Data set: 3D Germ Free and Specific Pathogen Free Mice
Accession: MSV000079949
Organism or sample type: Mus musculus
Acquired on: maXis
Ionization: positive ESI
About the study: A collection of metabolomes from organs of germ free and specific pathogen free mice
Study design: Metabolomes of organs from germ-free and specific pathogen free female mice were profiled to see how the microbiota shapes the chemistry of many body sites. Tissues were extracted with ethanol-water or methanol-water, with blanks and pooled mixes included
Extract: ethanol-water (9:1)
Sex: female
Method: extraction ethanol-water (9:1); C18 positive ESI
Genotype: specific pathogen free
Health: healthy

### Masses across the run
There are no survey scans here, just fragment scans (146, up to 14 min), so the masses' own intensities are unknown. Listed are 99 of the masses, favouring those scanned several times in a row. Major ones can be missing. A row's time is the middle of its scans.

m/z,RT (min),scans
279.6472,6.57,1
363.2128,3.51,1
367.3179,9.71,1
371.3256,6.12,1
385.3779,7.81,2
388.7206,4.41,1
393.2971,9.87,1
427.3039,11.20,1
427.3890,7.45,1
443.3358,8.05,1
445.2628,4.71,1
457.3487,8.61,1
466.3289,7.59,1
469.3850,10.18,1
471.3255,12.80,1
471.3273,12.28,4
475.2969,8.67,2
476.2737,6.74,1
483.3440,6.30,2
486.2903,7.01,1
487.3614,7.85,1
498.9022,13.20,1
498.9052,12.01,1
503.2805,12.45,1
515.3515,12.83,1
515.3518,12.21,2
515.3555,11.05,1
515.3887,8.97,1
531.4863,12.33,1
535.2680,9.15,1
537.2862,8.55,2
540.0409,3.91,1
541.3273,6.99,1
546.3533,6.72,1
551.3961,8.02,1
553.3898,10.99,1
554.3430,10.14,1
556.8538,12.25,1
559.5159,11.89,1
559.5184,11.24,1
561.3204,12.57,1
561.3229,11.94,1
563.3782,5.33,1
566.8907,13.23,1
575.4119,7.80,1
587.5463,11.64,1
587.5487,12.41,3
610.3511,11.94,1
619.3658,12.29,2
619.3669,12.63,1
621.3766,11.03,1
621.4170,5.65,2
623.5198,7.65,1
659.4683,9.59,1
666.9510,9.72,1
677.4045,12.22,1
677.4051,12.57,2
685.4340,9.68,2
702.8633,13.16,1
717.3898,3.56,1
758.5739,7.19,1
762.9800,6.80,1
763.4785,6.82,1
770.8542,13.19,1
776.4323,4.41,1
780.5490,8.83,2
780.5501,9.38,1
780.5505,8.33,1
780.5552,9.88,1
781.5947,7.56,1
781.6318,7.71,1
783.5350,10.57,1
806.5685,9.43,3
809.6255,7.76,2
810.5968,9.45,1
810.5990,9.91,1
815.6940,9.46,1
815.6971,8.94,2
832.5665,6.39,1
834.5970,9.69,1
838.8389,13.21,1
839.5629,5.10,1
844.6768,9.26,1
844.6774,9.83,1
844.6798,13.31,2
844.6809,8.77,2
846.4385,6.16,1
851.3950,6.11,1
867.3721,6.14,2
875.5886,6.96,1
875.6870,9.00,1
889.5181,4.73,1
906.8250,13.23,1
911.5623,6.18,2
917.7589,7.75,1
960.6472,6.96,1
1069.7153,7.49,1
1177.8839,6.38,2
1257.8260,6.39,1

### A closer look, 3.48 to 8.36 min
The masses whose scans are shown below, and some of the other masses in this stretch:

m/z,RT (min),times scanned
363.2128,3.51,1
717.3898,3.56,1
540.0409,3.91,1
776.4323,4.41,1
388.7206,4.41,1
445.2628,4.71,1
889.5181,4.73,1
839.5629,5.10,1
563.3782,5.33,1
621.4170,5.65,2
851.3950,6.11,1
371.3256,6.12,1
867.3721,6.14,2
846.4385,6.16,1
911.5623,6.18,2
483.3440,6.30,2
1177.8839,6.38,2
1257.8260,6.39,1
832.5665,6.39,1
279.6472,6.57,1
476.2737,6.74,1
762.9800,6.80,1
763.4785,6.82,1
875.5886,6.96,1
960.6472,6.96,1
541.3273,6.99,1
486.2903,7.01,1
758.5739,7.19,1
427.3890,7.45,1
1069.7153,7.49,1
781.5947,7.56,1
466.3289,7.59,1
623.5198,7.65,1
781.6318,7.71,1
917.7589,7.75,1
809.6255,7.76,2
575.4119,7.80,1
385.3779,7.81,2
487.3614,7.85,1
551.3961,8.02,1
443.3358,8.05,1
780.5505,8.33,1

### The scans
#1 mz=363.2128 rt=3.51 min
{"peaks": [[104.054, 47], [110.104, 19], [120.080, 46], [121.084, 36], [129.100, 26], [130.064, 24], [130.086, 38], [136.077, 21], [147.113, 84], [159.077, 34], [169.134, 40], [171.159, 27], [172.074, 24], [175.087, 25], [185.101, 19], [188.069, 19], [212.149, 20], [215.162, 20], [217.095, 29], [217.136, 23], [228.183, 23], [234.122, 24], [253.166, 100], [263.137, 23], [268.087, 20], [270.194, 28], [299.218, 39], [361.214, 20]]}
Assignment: Fragments with one fitting formula: 169.134 C9H17N2O+, 130.064 C9H8N+.

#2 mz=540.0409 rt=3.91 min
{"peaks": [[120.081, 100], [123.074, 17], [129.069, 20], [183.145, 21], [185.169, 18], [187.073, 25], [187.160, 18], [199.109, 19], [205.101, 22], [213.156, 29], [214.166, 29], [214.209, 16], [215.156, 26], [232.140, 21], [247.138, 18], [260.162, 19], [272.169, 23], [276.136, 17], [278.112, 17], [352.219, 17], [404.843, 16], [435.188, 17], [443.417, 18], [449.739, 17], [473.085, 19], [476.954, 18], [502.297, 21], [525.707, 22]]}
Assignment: Fragments with one fitting formula: 129.069 C10H9+, 120.081 C8H10N+.

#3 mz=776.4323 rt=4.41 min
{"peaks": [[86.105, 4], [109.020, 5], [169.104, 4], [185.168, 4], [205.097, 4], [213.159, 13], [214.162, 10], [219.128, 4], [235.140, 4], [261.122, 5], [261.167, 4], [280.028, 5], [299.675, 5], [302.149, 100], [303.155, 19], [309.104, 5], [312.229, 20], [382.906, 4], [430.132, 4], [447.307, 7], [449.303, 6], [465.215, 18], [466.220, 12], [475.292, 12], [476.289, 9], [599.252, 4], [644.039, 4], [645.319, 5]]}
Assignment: Likely formula C41H57N7O8 ([M+H]+, ion C41H58N7O8+). Estimated probability 0.71.
Peaks: 475.292 C25H39N4O5+ | 312.229 C16H30N3O3+ | 309.104 C9H17N4O8+ | 302.149 C16H20N3O3+ | 261.167 C9H21N6O3+ | 235.140 C8H19N4O4+ | 205.097 C11H13N2O2+
Chance of each structure for C41H57N7O8 [M+H]+: CC(C)CC(N)C(=O)NC(C(=O)NC(C(=O)NC(Cc1ccc(O)cc1)C(=O)N1CCCC1C(=O)NC(Cc1cc2ccccc2[nH]1)C(=O)O)C(C)C)C(C)C (14%) | CC(C)CC(N)C(=O)NC(C(=O)NC(C(=O)NC(Cc1ccc(O)cc1)C(=O)N1CCCC1C(=O)NC(Cc1c[nH]c2ccccc12)C(=O)O)C(C)C)C(C)C (14%) | CCC(C)C(N)C(=O)NC(C(=O)NC(C(=O)NC(Cc1ccccc1)C(=O)N1CCCC1C(=O)NC(Cc1c[nH]c2ccccc12)C(=O)O)C(C)CC)C(C)O (in silico) (3%) | other (69%)

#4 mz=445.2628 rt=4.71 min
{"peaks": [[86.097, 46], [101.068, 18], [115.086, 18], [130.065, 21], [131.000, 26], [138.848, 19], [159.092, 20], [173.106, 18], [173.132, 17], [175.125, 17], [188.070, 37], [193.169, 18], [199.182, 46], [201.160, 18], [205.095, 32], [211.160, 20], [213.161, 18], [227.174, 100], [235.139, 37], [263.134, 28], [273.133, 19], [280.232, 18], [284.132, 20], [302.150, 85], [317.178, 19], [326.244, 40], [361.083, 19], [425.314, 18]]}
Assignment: Fragments with one fitting formula: 173.132 C13H17+, 159.092 C10H11N2+, 130.065 C9H8N+, 115.086 C5H11N2O+, 86.097 C5H12N+.

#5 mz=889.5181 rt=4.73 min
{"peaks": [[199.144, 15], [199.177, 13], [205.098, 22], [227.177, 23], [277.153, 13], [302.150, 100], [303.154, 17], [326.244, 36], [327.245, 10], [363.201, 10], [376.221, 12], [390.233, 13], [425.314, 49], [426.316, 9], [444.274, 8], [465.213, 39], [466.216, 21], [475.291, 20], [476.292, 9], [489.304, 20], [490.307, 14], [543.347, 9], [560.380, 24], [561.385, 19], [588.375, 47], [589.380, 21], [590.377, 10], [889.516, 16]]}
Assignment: [M+H]+ of C47H68N8O9; a weak lead is CC(C)CC(N)C(=O)NC(CC(C)C)C(=O)NC(C(=O)NC(C(=O)NC(Cc1ccc(O)cc1)C(=O)N1CCCC1C(=O)NC(Cc1c[nH]c2ccccc12)C(=O)O)C(C)C)C(C)C or something close to it. Estimated probability 0.64. Likely class: Polypeptides.
Peaks: 889.516 C47H69N8O9+ (precursor) | 490.307 C30H40N3O3+ | 390.233 C16H32N5O6+ | 326.244 C17H32N3O3+ | 302.150 C16H20N3O3+ | 277.153 C11H17N8O+ | 205.098 C11H13N2O2+ | 199.144 C10H19N2O2+

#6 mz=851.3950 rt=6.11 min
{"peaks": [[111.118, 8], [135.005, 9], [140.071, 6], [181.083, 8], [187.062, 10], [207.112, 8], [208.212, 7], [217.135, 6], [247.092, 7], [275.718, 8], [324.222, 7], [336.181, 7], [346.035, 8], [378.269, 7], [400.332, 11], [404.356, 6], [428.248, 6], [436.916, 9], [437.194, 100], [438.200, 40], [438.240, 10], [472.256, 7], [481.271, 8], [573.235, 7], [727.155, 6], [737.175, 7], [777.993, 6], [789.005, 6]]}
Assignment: Ion formula probably C48H60NaO12+. This scan alone may not settle the call. Estimated probability 0.71.
Peaks: 573.235 C30H37O11+ | 181.083 C8H14NaO3+ | 135.005 C5H4NaO3+

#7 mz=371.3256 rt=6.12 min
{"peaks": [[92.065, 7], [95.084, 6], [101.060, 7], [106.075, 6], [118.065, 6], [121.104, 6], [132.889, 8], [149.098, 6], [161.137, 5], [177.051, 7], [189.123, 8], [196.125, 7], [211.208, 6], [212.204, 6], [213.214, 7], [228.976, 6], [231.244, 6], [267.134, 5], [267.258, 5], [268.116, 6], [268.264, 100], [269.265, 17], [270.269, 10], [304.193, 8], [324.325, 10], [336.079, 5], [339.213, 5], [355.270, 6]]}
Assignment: Ion formula probably C21H43N2O3+. Estimated probability 0.66.
Peaks: 268.264 C17H34NO+ | 231.244 C13H31N2O+ | 189.123 C8H17N2O3+ | 118.065 C8H8N+ | 101.060 C5H9O2+

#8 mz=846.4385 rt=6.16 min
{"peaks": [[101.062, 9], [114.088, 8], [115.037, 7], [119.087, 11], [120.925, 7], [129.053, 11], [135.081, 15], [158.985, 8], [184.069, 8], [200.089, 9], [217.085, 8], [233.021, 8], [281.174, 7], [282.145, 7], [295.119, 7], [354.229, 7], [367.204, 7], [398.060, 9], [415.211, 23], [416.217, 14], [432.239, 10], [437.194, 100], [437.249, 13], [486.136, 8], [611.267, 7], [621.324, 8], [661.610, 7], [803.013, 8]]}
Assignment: Ion formula probably C48H64NO12+. Another ion of the same compound would help confirm this. Estimated probability 0.57.
Peaks: 611.267 C37H39O8+ | 437.249 C31H33O2+ | 437.194 C26H29O6+ | 432.239 C24H34NO6+ | 416.217 C24H32O6+• | 415.211 C24H31O6+ | 367.204 C27H27O+ | 354.229 C19H32NO5+ | 295.119 C15H19O6+ | 281.174 C16H25O4+ | 217.085 C13H13O3+ | 135.081 C9H11O+

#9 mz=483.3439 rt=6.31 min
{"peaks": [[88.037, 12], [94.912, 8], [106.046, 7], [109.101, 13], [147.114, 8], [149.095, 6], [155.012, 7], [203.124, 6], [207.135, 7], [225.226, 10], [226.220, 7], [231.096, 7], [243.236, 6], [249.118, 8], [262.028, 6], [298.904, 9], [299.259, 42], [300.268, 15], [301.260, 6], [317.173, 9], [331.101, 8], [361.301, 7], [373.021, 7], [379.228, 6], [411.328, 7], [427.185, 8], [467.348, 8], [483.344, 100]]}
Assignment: Ion formula probably C29H48NaO4+.

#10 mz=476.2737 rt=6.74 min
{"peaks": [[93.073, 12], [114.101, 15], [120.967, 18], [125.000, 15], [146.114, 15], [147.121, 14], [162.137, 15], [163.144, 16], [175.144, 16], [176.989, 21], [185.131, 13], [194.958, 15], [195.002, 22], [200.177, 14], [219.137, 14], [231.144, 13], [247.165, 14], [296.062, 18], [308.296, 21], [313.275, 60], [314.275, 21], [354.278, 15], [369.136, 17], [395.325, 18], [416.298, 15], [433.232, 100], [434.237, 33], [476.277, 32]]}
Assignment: A weak lead: LPE 16:0, C21H44NO7P, [M+Na]+.

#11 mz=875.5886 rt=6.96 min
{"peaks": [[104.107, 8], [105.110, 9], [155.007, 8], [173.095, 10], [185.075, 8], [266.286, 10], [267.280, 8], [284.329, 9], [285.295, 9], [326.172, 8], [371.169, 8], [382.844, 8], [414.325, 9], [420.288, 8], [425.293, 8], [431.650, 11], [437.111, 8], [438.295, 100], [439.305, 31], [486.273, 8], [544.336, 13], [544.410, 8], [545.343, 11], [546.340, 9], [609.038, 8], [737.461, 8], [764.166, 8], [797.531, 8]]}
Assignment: Ion formula probably C42H89N2O12P2+. Another ion of the same compound would help confirm this. Estimated probability 0.69.
Peaks: 544.410 C30H59NO5P+ | 486.273 C21H46NO7P2+ | 439.305 C25H43O6+ | 414.325 C20H50NO3P2+ | 326.172 C13H29NO6P+ | 267.280 C17H35N2+ | 104.107 C5H14NO+

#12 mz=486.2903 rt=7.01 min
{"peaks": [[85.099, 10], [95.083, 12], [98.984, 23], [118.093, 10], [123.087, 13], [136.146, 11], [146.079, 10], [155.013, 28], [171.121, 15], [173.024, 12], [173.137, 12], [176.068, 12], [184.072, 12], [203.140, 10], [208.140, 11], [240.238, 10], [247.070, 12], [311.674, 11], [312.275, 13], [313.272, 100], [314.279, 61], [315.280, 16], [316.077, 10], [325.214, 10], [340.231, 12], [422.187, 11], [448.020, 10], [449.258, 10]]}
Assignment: Ion formula probably C22H46O9P+. The selected precursor is its M+1 isotope peak.

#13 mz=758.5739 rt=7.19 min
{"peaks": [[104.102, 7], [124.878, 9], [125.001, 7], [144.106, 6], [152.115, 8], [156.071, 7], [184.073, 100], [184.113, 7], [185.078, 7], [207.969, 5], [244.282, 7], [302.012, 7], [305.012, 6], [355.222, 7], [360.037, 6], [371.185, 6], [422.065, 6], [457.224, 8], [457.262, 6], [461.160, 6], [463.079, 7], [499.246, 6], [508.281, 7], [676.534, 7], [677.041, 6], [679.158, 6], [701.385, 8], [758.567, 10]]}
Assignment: Likely formula C42H80NO8P ([M+H]+, ion C42H81NO8P+). This scan alone may not settle the call. Estimated probability 0.89.
Peaks: 758.567 C42H81NO8P+ (precursor) | 184.073 C5H15NO4P+ | 125.001 C2H6O4P+

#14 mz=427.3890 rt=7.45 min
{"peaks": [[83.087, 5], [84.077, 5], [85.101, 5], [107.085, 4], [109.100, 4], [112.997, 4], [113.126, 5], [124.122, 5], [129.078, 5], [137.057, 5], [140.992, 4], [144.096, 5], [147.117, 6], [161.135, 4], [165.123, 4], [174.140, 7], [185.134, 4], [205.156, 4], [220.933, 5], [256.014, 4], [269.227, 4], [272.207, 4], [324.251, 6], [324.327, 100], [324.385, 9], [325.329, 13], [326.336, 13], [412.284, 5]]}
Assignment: Likely formula C25H50N2O3 ([M+H]+, ion C25H51N2O3+). Estimated probability 0.85. Likely class: Carboxylic acids and derivatives.
Peaks: 324.327 C21H42NO+ | 205.156 C9H21N2O3+ | 165.123 C6H17N2O3+ | 147.117 C11H15+ | 107.085 C8H11+ | 85.101 C6H13+
Chance of each structure for C25H50N2O3 [M+H]+: carboxymethyl-dimethyl-[3-(octadecanoylamino)propyl]azanium, CCCCCCCCCCCCCCCCCC(=O)NCCC[N+](C)(C)CC(=O)[O-] (38%) | CC(C)CCCCCCCCCCCCCCC(=O)NCCC[N+](C)(C)CC(=O)[O-] (8%) | other (54%)

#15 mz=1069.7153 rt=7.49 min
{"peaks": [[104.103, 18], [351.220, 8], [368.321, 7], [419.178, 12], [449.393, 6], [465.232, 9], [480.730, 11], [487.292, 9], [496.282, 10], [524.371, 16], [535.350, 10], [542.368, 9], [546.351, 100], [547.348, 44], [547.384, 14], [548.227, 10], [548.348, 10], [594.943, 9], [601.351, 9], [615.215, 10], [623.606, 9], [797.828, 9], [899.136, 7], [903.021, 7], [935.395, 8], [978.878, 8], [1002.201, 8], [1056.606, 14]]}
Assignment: Ion formula probably C52H108N2NaO14P2+. Another ion of the same compound would help confirm this. Much of the strong signal is not assigned to this ion.

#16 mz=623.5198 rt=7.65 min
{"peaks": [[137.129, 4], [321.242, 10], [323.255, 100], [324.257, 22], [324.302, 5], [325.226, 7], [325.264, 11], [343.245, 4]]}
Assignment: Ion formula probably C36H72NaO6+. This scan alone may not settle the call. Estimated probability 0.87.
Peaks: 343.245 C17H36NaO5+ | 323.255 C18H36NaO3+

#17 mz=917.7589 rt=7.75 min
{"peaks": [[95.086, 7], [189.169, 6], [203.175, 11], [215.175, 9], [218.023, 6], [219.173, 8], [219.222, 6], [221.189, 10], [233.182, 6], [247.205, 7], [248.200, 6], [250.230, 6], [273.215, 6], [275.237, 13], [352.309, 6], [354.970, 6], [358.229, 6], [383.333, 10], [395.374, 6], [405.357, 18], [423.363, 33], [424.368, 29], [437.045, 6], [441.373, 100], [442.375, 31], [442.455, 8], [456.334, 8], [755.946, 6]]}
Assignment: Ion formula probably C60H101O6+. Estimated probability 0.75. Likely class: Glycerolipids.
Peaks: 441.373 C30H49O2+ | 424.368 C30H48O+• | 423.363 C30H47O+ | 405.357 C23H49O5+ | 275.237 C19H31O+ | 247.205 C17H27O+ | 221.189 C15H25O+ | 95.086 C7H11+

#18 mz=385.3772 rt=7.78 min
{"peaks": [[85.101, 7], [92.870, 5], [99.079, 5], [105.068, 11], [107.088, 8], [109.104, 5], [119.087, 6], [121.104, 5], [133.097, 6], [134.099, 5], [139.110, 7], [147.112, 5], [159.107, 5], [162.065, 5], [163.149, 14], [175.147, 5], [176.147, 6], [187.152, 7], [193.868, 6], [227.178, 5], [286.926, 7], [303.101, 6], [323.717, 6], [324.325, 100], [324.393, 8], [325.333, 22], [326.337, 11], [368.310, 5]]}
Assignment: Ion formula probably C23H49N2O2+. This scan alone may not settle the call. Estimated probability 0.77.
Peaks: 324.325 C21H42NO+ (loss of C2H7NO) | 175.147 C13H19+ | 163.149 C12H19+ | 147.112 C6H15N2O2+ | 133.097 C5H13N2O2+ | 85.101 C6H13+
Chance of each structure for C23H48N2O2 [M+H]+: N,N-dimethyl-3-(octadecanoylamino)propan-1-amine oxide, CCCCCCCCCCCCCCCCCC(=O)NCCC[N+](C)(C)[O-] (13%) | other (87%)

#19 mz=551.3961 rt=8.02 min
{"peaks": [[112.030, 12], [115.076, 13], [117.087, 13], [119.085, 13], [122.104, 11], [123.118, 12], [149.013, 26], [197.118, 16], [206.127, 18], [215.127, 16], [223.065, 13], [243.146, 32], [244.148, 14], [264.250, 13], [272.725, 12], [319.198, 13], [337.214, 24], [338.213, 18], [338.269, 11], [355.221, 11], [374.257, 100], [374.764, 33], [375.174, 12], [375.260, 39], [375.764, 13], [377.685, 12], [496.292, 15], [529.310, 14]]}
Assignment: Fragments with one fitting formula: 119.085 C9H11+, 115.076 C6H11O2+.

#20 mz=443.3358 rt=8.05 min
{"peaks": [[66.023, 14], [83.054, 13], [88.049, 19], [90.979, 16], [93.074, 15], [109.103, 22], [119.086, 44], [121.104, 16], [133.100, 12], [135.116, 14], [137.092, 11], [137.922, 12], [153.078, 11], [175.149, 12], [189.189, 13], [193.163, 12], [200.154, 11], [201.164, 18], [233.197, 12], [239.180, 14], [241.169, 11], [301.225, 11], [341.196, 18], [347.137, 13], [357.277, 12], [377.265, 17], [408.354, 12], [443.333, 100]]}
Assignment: Fragments with one fitting formula: 133.100 C10H13+, 119.086 C9H11+.

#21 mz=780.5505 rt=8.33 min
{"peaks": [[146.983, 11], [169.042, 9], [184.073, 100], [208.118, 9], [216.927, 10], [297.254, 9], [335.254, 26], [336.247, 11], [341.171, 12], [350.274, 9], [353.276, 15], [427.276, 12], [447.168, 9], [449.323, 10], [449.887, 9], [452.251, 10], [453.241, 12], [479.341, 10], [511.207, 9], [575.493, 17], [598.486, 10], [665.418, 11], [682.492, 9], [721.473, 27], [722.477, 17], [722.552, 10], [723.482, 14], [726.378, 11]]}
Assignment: Ion formula probably C44H79NO8P+. Estimated probability 0.69. Likely class: Glycerophospholipids.
Peaks: 723.482 C40H70NO8P+• | 722.477 C40H69NO8P+ (loss of C4H10) | 665.418 C37H62O8P+ | 453.241 C24H38O6P+ | 449.323 C27H45O5+ | 341.171 C14H30O7P+ | 208.118 C8H18NO5+ | 184.073 C5H15NO4P+

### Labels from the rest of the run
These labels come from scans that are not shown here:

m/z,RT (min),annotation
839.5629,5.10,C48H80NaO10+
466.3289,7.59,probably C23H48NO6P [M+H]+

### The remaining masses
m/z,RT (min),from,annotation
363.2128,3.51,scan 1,no label
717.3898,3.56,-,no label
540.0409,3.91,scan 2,no label
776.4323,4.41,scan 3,probably C41H57N7O8 [M+H]+
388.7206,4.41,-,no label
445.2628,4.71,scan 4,no label
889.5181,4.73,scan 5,"tentatively CC(C)CC(N)C(=O)NC(CC(C)C)C(=O)NC(C(=O)NC(C(=O)NC(Cc1ccc(O)cc1)C(=O)N1CCCC1C(=O)NC(Cc1c[nH]c2ccccc12)C(=O)O)C(C)C)C(C)C or an isomer, C47H68N8O9 [M+H]+"
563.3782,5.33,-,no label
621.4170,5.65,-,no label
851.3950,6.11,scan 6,tentatively C48H60NaO12+
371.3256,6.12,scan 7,tentatively C21H43N2O3+
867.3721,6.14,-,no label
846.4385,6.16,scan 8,tentatively C48H64NO12+
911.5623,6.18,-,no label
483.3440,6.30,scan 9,tentatively C29H48NaO4+
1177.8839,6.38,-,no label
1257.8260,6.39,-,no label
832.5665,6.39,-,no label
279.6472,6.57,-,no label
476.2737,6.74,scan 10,"tentatively LPE 16:0, C21H44NO7P [M+Na]+"
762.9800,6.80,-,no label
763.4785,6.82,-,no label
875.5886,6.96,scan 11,tentatively C42H89N2O12P2+
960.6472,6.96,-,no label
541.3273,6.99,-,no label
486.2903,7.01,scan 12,perhaps an isotope peak of C22H46O9P+
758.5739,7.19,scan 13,probably C42H80NO8P [M+H]+
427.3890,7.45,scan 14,probably C25H50N2O3 [M+H]+
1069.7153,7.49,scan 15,tentatively C52H108N2NaO14P2+ (the spectrum may be mixed)
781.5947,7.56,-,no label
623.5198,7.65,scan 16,tentatively C36H72NaO6+
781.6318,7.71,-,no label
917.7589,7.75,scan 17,tentatively C60H101O6+
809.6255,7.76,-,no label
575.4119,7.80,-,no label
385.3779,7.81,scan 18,tentatively C23H49N2O2+
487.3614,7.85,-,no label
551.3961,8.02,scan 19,no label
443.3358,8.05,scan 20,no label
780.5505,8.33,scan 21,tentatively C44H79NO8P+